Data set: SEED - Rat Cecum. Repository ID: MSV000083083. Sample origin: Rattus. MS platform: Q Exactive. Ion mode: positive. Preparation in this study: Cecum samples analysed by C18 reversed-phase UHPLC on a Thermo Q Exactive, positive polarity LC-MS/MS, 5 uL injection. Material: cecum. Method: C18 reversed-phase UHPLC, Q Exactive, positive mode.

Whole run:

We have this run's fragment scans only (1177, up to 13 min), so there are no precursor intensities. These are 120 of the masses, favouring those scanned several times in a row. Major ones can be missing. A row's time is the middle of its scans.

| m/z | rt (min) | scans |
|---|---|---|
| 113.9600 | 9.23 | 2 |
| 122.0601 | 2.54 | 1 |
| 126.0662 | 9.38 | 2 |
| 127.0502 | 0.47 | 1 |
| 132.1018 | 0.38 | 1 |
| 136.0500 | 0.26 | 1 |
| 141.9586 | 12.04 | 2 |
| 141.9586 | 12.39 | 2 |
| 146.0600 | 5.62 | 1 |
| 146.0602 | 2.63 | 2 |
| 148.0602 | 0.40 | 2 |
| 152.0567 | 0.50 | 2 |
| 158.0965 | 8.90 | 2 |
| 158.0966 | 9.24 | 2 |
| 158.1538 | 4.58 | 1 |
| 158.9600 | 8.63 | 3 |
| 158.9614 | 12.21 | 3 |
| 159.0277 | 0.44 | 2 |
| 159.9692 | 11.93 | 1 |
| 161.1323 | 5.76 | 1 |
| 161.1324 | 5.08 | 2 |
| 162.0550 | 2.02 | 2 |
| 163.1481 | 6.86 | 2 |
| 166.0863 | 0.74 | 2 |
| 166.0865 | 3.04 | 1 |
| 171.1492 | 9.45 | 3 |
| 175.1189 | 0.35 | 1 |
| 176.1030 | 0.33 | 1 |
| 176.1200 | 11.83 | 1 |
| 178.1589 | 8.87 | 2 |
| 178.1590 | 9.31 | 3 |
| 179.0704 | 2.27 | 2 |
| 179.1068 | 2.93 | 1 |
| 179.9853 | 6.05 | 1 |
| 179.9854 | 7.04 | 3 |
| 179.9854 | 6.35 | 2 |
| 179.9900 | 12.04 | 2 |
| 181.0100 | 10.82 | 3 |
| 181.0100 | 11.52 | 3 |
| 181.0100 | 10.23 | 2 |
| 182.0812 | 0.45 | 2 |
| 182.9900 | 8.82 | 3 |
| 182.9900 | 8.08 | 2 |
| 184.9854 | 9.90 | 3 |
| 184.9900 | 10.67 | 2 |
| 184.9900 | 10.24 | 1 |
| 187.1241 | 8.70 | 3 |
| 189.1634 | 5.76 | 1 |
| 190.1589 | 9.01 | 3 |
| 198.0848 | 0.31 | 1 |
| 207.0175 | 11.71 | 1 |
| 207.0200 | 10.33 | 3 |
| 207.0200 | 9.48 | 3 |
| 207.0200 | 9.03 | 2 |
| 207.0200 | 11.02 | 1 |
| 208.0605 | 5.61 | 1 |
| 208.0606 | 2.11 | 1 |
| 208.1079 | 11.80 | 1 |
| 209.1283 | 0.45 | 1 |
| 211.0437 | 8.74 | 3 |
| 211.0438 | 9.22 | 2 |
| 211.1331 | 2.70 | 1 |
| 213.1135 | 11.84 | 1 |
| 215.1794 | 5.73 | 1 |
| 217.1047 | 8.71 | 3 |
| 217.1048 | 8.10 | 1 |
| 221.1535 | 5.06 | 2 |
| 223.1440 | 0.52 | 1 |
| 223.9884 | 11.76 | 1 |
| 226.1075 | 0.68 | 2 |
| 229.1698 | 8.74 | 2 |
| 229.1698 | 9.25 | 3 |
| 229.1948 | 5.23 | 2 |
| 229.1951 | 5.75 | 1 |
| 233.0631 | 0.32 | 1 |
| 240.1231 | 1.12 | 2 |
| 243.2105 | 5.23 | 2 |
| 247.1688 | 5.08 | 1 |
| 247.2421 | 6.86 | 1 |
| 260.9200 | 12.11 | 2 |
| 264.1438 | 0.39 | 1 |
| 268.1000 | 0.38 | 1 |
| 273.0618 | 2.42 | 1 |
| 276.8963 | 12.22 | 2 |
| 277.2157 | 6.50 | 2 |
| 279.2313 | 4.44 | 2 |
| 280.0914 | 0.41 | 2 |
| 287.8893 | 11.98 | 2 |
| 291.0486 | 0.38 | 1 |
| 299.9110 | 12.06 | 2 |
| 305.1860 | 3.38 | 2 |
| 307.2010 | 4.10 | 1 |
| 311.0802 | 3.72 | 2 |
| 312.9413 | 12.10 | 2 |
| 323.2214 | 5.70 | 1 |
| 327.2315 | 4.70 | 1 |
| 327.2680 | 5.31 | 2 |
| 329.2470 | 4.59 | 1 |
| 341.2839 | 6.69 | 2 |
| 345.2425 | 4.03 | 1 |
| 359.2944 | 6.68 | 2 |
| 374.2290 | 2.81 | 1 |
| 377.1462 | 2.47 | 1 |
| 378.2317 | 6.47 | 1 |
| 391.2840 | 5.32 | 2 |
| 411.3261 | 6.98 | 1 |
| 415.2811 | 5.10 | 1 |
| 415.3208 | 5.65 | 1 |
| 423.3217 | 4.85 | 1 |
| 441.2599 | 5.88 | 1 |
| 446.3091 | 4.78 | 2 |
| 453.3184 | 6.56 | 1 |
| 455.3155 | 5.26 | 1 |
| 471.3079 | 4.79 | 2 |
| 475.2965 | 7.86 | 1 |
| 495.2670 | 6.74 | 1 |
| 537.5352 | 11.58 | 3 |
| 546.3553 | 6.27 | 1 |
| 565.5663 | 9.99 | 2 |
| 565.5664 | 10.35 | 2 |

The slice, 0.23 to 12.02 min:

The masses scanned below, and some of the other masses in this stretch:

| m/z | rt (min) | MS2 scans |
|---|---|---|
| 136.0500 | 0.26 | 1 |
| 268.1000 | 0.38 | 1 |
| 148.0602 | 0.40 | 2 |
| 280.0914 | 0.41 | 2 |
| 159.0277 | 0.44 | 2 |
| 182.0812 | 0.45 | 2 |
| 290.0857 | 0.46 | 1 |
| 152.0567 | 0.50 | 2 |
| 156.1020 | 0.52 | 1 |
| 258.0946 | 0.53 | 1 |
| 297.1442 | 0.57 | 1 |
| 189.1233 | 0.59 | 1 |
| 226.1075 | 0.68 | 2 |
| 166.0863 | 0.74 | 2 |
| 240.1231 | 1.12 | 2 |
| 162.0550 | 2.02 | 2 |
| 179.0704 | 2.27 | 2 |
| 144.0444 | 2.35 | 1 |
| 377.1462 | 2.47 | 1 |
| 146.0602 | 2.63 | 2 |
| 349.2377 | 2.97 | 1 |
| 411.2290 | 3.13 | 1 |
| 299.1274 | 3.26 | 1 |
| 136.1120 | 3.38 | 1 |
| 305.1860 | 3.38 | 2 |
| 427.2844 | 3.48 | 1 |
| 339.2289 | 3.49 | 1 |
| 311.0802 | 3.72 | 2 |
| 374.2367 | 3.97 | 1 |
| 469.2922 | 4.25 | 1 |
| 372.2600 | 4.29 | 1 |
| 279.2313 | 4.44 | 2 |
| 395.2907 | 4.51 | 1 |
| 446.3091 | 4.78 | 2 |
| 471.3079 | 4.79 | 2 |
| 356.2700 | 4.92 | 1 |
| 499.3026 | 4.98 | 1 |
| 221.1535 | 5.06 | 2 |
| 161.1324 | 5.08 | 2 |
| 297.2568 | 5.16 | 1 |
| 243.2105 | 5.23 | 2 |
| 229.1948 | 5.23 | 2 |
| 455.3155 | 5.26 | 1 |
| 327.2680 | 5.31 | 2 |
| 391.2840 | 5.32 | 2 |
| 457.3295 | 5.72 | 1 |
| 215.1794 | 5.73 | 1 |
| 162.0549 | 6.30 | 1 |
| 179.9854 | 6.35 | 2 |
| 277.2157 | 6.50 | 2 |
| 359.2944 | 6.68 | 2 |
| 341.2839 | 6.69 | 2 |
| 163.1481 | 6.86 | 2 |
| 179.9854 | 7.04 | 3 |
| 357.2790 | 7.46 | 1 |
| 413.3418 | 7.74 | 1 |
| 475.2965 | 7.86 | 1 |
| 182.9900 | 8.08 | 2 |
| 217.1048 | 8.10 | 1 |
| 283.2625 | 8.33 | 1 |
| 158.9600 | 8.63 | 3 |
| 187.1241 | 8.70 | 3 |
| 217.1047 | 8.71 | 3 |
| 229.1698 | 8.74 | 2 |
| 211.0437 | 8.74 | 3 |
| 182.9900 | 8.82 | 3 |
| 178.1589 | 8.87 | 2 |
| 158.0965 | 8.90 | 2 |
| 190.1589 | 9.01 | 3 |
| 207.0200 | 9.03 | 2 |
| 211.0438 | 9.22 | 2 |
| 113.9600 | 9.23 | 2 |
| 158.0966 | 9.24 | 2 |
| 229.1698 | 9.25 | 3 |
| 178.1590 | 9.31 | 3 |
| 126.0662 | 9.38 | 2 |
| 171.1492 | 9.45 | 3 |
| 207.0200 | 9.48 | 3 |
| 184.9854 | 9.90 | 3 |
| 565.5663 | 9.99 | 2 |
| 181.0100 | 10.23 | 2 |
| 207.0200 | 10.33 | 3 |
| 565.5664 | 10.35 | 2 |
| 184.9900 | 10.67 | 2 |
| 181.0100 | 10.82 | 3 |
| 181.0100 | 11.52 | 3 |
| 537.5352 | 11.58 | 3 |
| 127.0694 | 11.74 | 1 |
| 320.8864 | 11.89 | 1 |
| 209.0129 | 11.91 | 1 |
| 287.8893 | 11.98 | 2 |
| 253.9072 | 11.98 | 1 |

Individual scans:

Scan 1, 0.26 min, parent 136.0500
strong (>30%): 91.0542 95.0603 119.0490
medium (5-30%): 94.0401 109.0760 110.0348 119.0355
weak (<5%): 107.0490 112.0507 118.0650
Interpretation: Ion formula probably C6H6N3O+. Another ion of the same compound would help confirm this.

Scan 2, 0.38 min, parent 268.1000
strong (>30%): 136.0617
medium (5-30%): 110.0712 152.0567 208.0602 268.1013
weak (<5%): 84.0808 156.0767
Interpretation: Small ions: 110.0712 C5H8N3+. No confident formula. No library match.

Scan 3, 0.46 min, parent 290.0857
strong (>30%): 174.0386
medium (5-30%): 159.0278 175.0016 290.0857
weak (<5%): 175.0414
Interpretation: C10H13N5NaO4+; most likely C10H13N5O4 as [M+Na]+. No structure assigned. A better scan would help confirm this.
Peaks:
290.0857: C10H13N5NaO4+ (precursor)
174.0386: C5H5N5NaO+
159.0278: C5H4N4NaO+

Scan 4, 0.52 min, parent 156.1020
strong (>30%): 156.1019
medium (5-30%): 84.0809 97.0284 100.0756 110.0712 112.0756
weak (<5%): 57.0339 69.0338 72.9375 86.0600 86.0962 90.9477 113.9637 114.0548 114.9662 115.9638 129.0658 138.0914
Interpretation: Ion formula probably C8H14NO2+.
Peaks:
156.1019: C8H14NO2+ (precursor)
138.0914: C8H12NO+ (loss of H2O)
114.0548: C5H8NO2+ (loss of C3H6)
112.0756: C6H10NO+ (loss of C2H4O)
100.0756: C5H10NO+ (loss of C3H4O)
97.0284: C5H5O2+ (loss of C3H9N)
86.0962: C5H12N+ (loss of C3H2O2)
86.0600: C4H8NO+ (loss of C4H6O)
84.0809: C5H10N+ (loss of C3H4O2)
69.0338: C4H5O+ (loss of C4H9NO)
57.0339: C3H5O+ (loss of C5H9NO)

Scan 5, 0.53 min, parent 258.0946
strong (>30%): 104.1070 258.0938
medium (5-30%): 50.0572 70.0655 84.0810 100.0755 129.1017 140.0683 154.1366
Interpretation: Ion formula C9H17NNaO6+; adduct and structure open. Another ion of the same compound would help confirm this.
Peaks:
258.0938: C9H17NNaO6+ (precursor)
140.0683: C5H11NNaO2+
104.1070: C5H14NO+
100.0755: C5H10NO+
84.0810: C5H10N+
70.0655: C4H8N+

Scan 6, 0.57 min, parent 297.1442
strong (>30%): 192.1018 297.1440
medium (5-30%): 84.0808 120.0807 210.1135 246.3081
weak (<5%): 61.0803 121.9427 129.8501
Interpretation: Ion formula C14H21N2O5+; adduct and structure open.
Peaks:
297.1440: C14H21N2O5+ (precursor)
192.1018: C11H14NO2+
120.0807: C8H10N+
84.0808: C5H10N+

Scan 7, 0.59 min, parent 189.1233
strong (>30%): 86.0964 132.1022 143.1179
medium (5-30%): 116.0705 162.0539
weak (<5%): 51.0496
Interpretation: C8H17N2O3+; most likely C8H16N2O3 as [M+H]+. No structure assigned. Class: Carboxylic acids and derivatives.
Chance of each structure for C8H16N2O3 [M+H]+:
0.15 Gly-Ile, CCC(C)C(NC(=O)CN)C(=O)O
0.12 Gly-Leu, CC(C)CC(NC(=O)CN)C(=O)O
0.73 something else
Peaks:
143.1179: C7H15N2O+ (loss of CH2O2)
132.1022: C6H14NO2+ (loss of C2H3NO)
116.0705: C5H10NO2+ (loss of C3H7NO)
86.0964: C5H12N+

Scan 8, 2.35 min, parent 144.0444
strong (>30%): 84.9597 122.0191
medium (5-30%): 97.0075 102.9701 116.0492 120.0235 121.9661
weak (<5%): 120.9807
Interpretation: Ion formula probably C9H6NO+. Another ion of the same compound would help confirm this. Much of the strong signal is not assigned to this ion.

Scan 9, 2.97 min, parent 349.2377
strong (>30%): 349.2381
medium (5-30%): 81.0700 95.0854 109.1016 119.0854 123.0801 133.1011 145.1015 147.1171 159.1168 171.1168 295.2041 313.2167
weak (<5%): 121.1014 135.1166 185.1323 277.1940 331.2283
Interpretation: C21H33O4+; most likely C21H32O4 as [M+H]+. No structure assigned.
Chance of each structure for C21H32O4 [M+H]+:
0.21 5beta-dihydrocorticosterone, CC12CC(O)C3C(CCC4CC(=O)CCC43C)C1CCC2C(=O)CO
0.06 CC12CCC(O)C=C1CCC1C2CCC2(C)C1CCC2(O)C(=O)CO (in silico)
0.04 CC12CCC(O)CC1=CCC1C2CCC23COC(O)(CO)C2CCC13
0.03 C#CC1(O)C(O)CC2C3CCC4C(O)C(O)CCC4(C)C3CCC21C
0.66 something else
Peaks:
349.2381: C21H33O4+ (precursor)
313.2167: C21H29O2+ (loss of 2 H2O)
277.1940: C21H25+
185.1323: C14H17+
171.1168: C13H15+
159.1168: C12H15+
147.1171: C11H15+
145.1015: C11H13+
135.1166: C10H15+
133.1011: C10H13+
123.0801: C8H11O+
121.1014: C9H13+
119.0854: C9H11+
109.1016: C8H13+
95.0854: C7H11+
81.0700: C6H9+

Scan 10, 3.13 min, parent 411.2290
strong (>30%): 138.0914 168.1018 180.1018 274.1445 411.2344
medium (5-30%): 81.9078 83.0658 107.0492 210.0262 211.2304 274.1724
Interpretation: C24H31N2O4+; most likely C24H30N2O4 as [M+H]+. No structure assigned.
Peaks:
274.1445: C16H20NO3+
180.1018: C10H14NO2+
168.1018: C9H14NO2+
138.0914: C8H12NO+
107.0492: C7H7O+

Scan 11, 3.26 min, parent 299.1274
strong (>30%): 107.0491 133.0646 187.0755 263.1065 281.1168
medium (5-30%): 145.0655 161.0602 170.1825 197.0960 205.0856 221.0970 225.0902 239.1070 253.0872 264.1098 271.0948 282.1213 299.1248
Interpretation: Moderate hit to Enterolactone, c1ccc(CC2COC(=O)C2Cc2cccc(O)c2)cc1O; C18H18O4 as [M+H]+. The formula is firmer than the structure.
Peaks:
299.1248: C18H19O4+ (precursor)
281.1168: C18H17O3+ (loss of H2O)
263.1065: C18H15O2+ (loss of 2 H2O)
239.1070: C16H15O2+ (loss of C2H4O2)
205.0856: C12H13O3+ (loss of C6H6O)
187.0755: C12H11O2+
161.0602: C10H9O2+
145.0655: C10H9O+
133.0646: C9H9O+
107.0491: C7H7O+

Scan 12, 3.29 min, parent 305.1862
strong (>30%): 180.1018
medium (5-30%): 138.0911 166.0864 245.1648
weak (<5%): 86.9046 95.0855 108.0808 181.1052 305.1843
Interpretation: Ion formula C17H25N2O3+; adduct and structure open.
Peaks:
305.1843: C17H25N2O3+ (precursor)
245.1648: C15H21N2O+ (loss of C2H4O2)
180.1018: C10H14NO2+
166.0864: C9H12NO2+
138.0911: C8H12NO+

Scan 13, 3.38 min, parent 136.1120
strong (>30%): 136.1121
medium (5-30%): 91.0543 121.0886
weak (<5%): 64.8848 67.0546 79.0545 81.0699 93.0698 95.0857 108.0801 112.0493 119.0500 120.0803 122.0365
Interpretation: Ion formula C9H14N+; adduct and structure open.
Peaks:
136.1121: C9H14N+ (precursor)
121.0886: C8H11N+•
120.0803: C8H10N+ (loss of CH4)
108.0801: C7H10N+ (loss of C2H4)
95.0857: C7H11+ (loss of C2H3N)
93.0698: C7H9+ (loss of C2H5N)
91.0543: C7H7+ (loss of C2H7N)
81.0699: C6H9+ (loss of C3H5N)
79.0545: C6H7+ (loss of C3H7N)
67.0546: C5H7+ (loss of C4H7N)

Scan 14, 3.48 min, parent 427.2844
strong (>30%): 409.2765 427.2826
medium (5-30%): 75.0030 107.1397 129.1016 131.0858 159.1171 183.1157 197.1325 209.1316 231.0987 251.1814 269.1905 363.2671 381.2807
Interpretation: Small ions: 159.1171 C12H15+, 131.0858 C10H11+. No confident formula. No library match.

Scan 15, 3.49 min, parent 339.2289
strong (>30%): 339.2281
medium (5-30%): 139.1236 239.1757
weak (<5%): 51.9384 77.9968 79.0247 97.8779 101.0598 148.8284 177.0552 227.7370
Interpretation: Small ions: 139.1236 C8H15N2+, 101.0598 C5H9O2+. Tentative formulas, best first: C18H31N2O4+, score 0.18. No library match.

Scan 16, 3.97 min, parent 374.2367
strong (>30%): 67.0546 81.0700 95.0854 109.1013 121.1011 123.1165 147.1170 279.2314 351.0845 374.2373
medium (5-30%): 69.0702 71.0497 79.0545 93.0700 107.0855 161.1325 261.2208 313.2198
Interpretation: Small ions: 161.1325 C12H17+, 147.1170 C11H15+, 123.1165 C9H15+, 121.1011 C9H13+, 109.1013 C8H13+, 107.0855 C8H11+, 95.0854 C7H11+, 93.0700 C7H9+, 81.0700 C6H9+, 79.0545 C6H7+, 71.0497 C4H7O+, 69.0702 C5H9+, 67.0546 C5H7+. Tentative formulas, best first: C19H36NO4S+, score 0.43. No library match.

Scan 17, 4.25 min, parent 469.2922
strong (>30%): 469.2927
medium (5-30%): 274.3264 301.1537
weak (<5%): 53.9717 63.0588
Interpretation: Ion formula probably C27H42NaO5+. Another ion of the same compound would help confirm this.

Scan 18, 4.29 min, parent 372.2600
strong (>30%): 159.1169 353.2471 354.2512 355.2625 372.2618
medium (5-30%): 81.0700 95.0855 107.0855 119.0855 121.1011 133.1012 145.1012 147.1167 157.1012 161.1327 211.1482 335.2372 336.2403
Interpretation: Ion formula C24H35O3+; adduct and structure open. The selected precursor is its M+1 isotope peak.

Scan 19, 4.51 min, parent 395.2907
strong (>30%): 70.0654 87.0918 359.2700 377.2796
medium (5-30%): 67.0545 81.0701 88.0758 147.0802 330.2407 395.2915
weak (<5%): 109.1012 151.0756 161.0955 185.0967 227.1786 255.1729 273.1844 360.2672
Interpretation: C22H39N2O4+; most likely C22H38N2O4 as [M+H]+. No structure assigned.
Peaks:
395.2915: C22H39N2O4+ (precursor)
377.2796: C22H37N2O3+ (loss of H2O)
359.2700: C22H35N2O2+ (loss of 2 H2O)
161.0955: C11H13O+
147.0802: C10H11O+
109.1012: C8H13+
88.0758: C4H10NO+
87.0918: C4H11N2+
81.0701: C6H9+
70.0654: C4H8N+
67.0545: C5H7+

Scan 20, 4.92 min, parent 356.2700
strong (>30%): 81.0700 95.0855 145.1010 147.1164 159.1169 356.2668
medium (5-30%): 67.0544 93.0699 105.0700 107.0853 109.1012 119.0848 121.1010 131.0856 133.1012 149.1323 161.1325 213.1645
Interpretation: Small ions: 161.1325 C12H17+, 159.1169 C12H15+, 149.1323 C11H17+, 147.1164 C11H15+, 145.1010 C11H13+, 133.1012 C10H13+, 131.0856 C10H11+, 121.1010 C9H13+, 119.0848 C9H11+, 109.1012 C8H13+, 107.0853 C8H11+, 105.0700 C8H9+, 95.0855 C7H11+, 93.0699 C7H9+, 81.0700 C6H9+, 67.0544 C5H7+. Tentative formulas, best first: C22H34N3O+, score 0.30. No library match.

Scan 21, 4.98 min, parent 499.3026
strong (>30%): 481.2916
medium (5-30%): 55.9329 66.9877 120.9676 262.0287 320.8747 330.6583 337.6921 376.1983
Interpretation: Neutral losses: H2O to 481.2916. No confident formula. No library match.

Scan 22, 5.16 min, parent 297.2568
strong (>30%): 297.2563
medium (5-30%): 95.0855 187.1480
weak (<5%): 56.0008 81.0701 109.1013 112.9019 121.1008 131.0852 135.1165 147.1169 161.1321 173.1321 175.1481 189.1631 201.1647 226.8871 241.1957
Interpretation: Ion formula probably C22H33+.
Chance of each structure for C22H32 [M+H]+:
0.12 CCC12C=C1CC1C3CCC4=CCCCC4(C)C3CCC12C
0.05 C=C(C)C1CCC2C3CC=C4C=CCCC4(C)C3CCC12C
0.03 C=CCC1CCC2C3CCC4=CCC=CC4(C)C3CCC12C
0.80 something else
Peaks:
297.2563: C22H33+ (precursor)
241.1957: C18H25+ (loss of C4H8)
201.1647: C15H21+ (loss of C7H12)
189.1631: C14H21+
187.1480: C14H19+
175.1481: C13H19+
173.1321: C13H17+
161.1321: C12H17+
147.1169: C11H15+
135.1165: C10H15+
131.0852: C10H11+
121.1008: C9H13+
109.1013: C8H13+
95.0855: C7H11+
81.0701: C6H9+

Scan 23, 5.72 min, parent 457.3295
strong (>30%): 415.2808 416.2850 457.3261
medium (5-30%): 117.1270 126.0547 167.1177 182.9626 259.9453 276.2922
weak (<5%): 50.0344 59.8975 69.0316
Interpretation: C27H46NaO4+; most likely C27H46O4 as [M+Na]+. No structure assigned. A better scan would help confirm this.
Peaks:
457.3261: C27H46NaO4+ (precursor)
415.2808: C24H40NaO4+ (loss of C3H6)
117.1270: C7H17O+
69.0316: C2H6NaO+

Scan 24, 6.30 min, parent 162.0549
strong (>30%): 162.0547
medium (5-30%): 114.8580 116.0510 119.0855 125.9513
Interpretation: Ion formula C9H8NO2+; adduct and structure open.

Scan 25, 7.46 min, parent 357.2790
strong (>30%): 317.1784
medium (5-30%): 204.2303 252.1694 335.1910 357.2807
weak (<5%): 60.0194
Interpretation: Ion formula C24H37O2+; adduct and structure open. A better scan would help confirm this. Much of the strong signal is not assigned to this ion.

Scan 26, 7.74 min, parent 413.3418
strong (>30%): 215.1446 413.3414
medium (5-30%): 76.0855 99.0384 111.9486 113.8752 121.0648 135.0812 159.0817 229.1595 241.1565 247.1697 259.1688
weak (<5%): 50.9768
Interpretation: Ion formula probably C28H45O2+. A better scan would help confirm this.

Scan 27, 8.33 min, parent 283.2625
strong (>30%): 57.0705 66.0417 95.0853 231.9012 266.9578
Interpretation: Ion formula C18H35O2+; adduct and structure open.

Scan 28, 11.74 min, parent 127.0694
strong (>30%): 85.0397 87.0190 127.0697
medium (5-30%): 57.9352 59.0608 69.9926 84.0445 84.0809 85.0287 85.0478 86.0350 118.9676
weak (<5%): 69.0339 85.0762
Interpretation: Ion formula C5H8N3O+; adduct and structure open. The selected precursor is its M+1 isotope peak.

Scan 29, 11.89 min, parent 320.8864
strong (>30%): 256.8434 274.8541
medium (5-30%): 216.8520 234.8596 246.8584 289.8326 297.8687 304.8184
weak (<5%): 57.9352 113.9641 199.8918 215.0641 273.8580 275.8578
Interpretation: Reads as inorganic or metal-containing ion.

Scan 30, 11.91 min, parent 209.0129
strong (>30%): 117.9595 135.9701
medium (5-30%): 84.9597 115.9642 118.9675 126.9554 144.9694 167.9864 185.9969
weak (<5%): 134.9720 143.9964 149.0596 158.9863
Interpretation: Reads as inorganic or metal-containing ion.

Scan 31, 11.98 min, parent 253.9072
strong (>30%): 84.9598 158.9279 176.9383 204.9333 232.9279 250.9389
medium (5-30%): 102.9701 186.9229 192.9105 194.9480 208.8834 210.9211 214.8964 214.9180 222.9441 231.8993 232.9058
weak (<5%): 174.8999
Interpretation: Reads as inorganic or metal-containing ion.

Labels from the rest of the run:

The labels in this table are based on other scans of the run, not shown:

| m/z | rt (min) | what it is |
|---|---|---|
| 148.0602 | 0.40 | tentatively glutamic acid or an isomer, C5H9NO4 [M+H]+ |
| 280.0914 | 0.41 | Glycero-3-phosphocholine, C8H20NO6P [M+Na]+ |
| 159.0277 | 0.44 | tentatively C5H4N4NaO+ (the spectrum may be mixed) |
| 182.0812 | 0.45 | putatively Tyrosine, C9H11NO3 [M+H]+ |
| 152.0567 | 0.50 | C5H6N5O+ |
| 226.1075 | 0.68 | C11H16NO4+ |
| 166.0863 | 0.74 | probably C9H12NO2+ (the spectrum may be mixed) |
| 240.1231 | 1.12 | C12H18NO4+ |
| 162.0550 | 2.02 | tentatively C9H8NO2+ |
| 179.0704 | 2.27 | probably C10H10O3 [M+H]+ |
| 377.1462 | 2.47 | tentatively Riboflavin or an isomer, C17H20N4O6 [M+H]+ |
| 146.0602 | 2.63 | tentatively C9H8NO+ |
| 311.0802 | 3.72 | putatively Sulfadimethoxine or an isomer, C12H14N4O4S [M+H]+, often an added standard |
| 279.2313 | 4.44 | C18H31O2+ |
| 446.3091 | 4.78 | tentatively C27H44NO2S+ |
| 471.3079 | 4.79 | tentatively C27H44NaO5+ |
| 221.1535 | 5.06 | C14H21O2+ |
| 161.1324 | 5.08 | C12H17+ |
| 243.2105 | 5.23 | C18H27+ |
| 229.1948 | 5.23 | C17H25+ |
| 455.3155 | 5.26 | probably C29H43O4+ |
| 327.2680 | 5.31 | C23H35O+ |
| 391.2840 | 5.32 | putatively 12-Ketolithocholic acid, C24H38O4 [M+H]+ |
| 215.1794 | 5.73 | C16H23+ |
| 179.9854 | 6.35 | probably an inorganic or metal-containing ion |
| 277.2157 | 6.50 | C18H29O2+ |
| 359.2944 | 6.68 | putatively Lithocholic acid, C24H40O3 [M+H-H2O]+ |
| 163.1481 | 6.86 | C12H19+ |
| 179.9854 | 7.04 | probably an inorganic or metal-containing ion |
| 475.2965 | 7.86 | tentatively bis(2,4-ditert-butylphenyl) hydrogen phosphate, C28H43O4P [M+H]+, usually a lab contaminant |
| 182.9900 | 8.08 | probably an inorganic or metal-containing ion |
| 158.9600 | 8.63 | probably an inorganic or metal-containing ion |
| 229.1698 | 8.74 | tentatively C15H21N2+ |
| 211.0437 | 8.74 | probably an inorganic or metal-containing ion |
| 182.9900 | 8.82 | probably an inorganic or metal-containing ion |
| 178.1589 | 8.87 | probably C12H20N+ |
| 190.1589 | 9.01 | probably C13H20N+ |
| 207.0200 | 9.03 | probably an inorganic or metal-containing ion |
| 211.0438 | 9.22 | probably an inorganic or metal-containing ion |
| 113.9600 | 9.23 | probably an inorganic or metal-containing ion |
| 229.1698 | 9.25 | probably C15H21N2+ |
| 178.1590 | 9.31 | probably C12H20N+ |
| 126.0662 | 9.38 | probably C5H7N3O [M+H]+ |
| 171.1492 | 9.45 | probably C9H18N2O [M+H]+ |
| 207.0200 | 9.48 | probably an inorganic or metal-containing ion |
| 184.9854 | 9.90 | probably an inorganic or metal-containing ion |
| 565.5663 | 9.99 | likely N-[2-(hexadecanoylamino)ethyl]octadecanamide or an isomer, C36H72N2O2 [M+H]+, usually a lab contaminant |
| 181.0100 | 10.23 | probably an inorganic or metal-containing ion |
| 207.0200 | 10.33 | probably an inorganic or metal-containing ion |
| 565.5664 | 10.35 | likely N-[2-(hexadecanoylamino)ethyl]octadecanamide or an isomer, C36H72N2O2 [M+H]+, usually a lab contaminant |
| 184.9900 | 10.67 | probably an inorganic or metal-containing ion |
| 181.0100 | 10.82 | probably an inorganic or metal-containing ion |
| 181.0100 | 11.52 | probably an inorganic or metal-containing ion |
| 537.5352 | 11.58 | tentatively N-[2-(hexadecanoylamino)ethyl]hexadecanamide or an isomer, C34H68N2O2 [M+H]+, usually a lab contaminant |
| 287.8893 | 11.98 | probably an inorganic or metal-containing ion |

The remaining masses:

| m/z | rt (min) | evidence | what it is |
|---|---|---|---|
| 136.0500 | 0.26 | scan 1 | tentatively C6H6N3O+ |
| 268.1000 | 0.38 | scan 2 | unlabelled |
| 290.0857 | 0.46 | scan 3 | probably C10H13N5O4 [M+Na]+ |
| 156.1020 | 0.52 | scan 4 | tentatively C8H14NO2+ |
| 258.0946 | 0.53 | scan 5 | probably C9H17NNaO6+ |
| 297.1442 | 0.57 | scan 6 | C14H21N2O5+ |
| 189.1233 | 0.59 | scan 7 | probably C8H16N2O3 [M+H]+ |
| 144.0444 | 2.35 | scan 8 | tentatively C9H6NO+ (the spectrum may be mixed) |
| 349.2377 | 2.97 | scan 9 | probably C21H32O4 [M+H]+ |
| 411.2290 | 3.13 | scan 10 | probably C24H30N2O4 [M+H]+ |
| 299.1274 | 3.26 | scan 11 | tentatively Enterolactone or an isomer, C18H18O4 [M+H]+ |
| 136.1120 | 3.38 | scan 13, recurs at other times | C9H14N+ (perhaps background, or a peak's tail) |
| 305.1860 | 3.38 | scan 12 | C17H25N2O3+ |
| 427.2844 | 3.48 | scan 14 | unlabelled |
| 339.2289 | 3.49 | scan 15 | unlabelled |
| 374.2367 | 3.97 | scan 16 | unlabelled |
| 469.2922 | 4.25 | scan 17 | tentatively C27H42NaO5+ |
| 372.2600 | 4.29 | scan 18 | perhaps an isotope peak of C24H35O3+ |
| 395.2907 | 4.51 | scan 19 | probably C22H38N2O4 [M+H]+ |
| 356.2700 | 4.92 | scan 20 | unlabelled |
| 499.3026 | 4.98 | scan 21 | unlabelled |
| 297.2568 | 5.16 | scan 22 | tentatively C22H33+ |
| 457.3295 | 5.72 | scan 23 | probably C27H46O4 [M+Na]+ |
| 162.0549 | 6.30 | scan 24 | probably C9H8NO2+ |
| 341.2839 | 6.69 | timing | probably [M+H-2H2O]+ of the molecule that gives 359.2944 (putatively Lithocholic acid) |
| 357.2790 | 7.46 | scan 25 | probably C24H37O2+ (the spectrum may be mixed) |
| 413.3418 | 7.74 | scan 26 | tentatively C28H45O2+ |
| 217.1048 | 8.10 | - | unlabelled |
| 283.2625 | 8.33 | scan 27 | probably C18H35O2+ |
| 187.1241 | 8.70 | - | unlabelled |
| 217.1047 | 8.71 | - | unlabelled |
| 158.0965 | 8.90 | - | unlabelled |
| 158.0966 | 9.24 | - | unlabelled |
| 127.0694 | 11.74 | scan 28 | perhaps an isotope peak of C5H8N3O+ |
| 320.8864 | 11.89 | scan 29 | probably an inorganic or metal-containing ion |
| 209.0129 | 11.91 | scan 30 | probably an inorganic or metal-containing ion |
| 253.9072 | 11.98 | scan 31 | probably an inorganic or metal-containing ion |

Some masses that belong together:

- At 6.68 min, 2 masses probably come from one molecule, putatively Lithocholic acid (C24H40O3): 359.2944 [M+H-H2O]+ and 341.2839 [M+H-2H2O]+.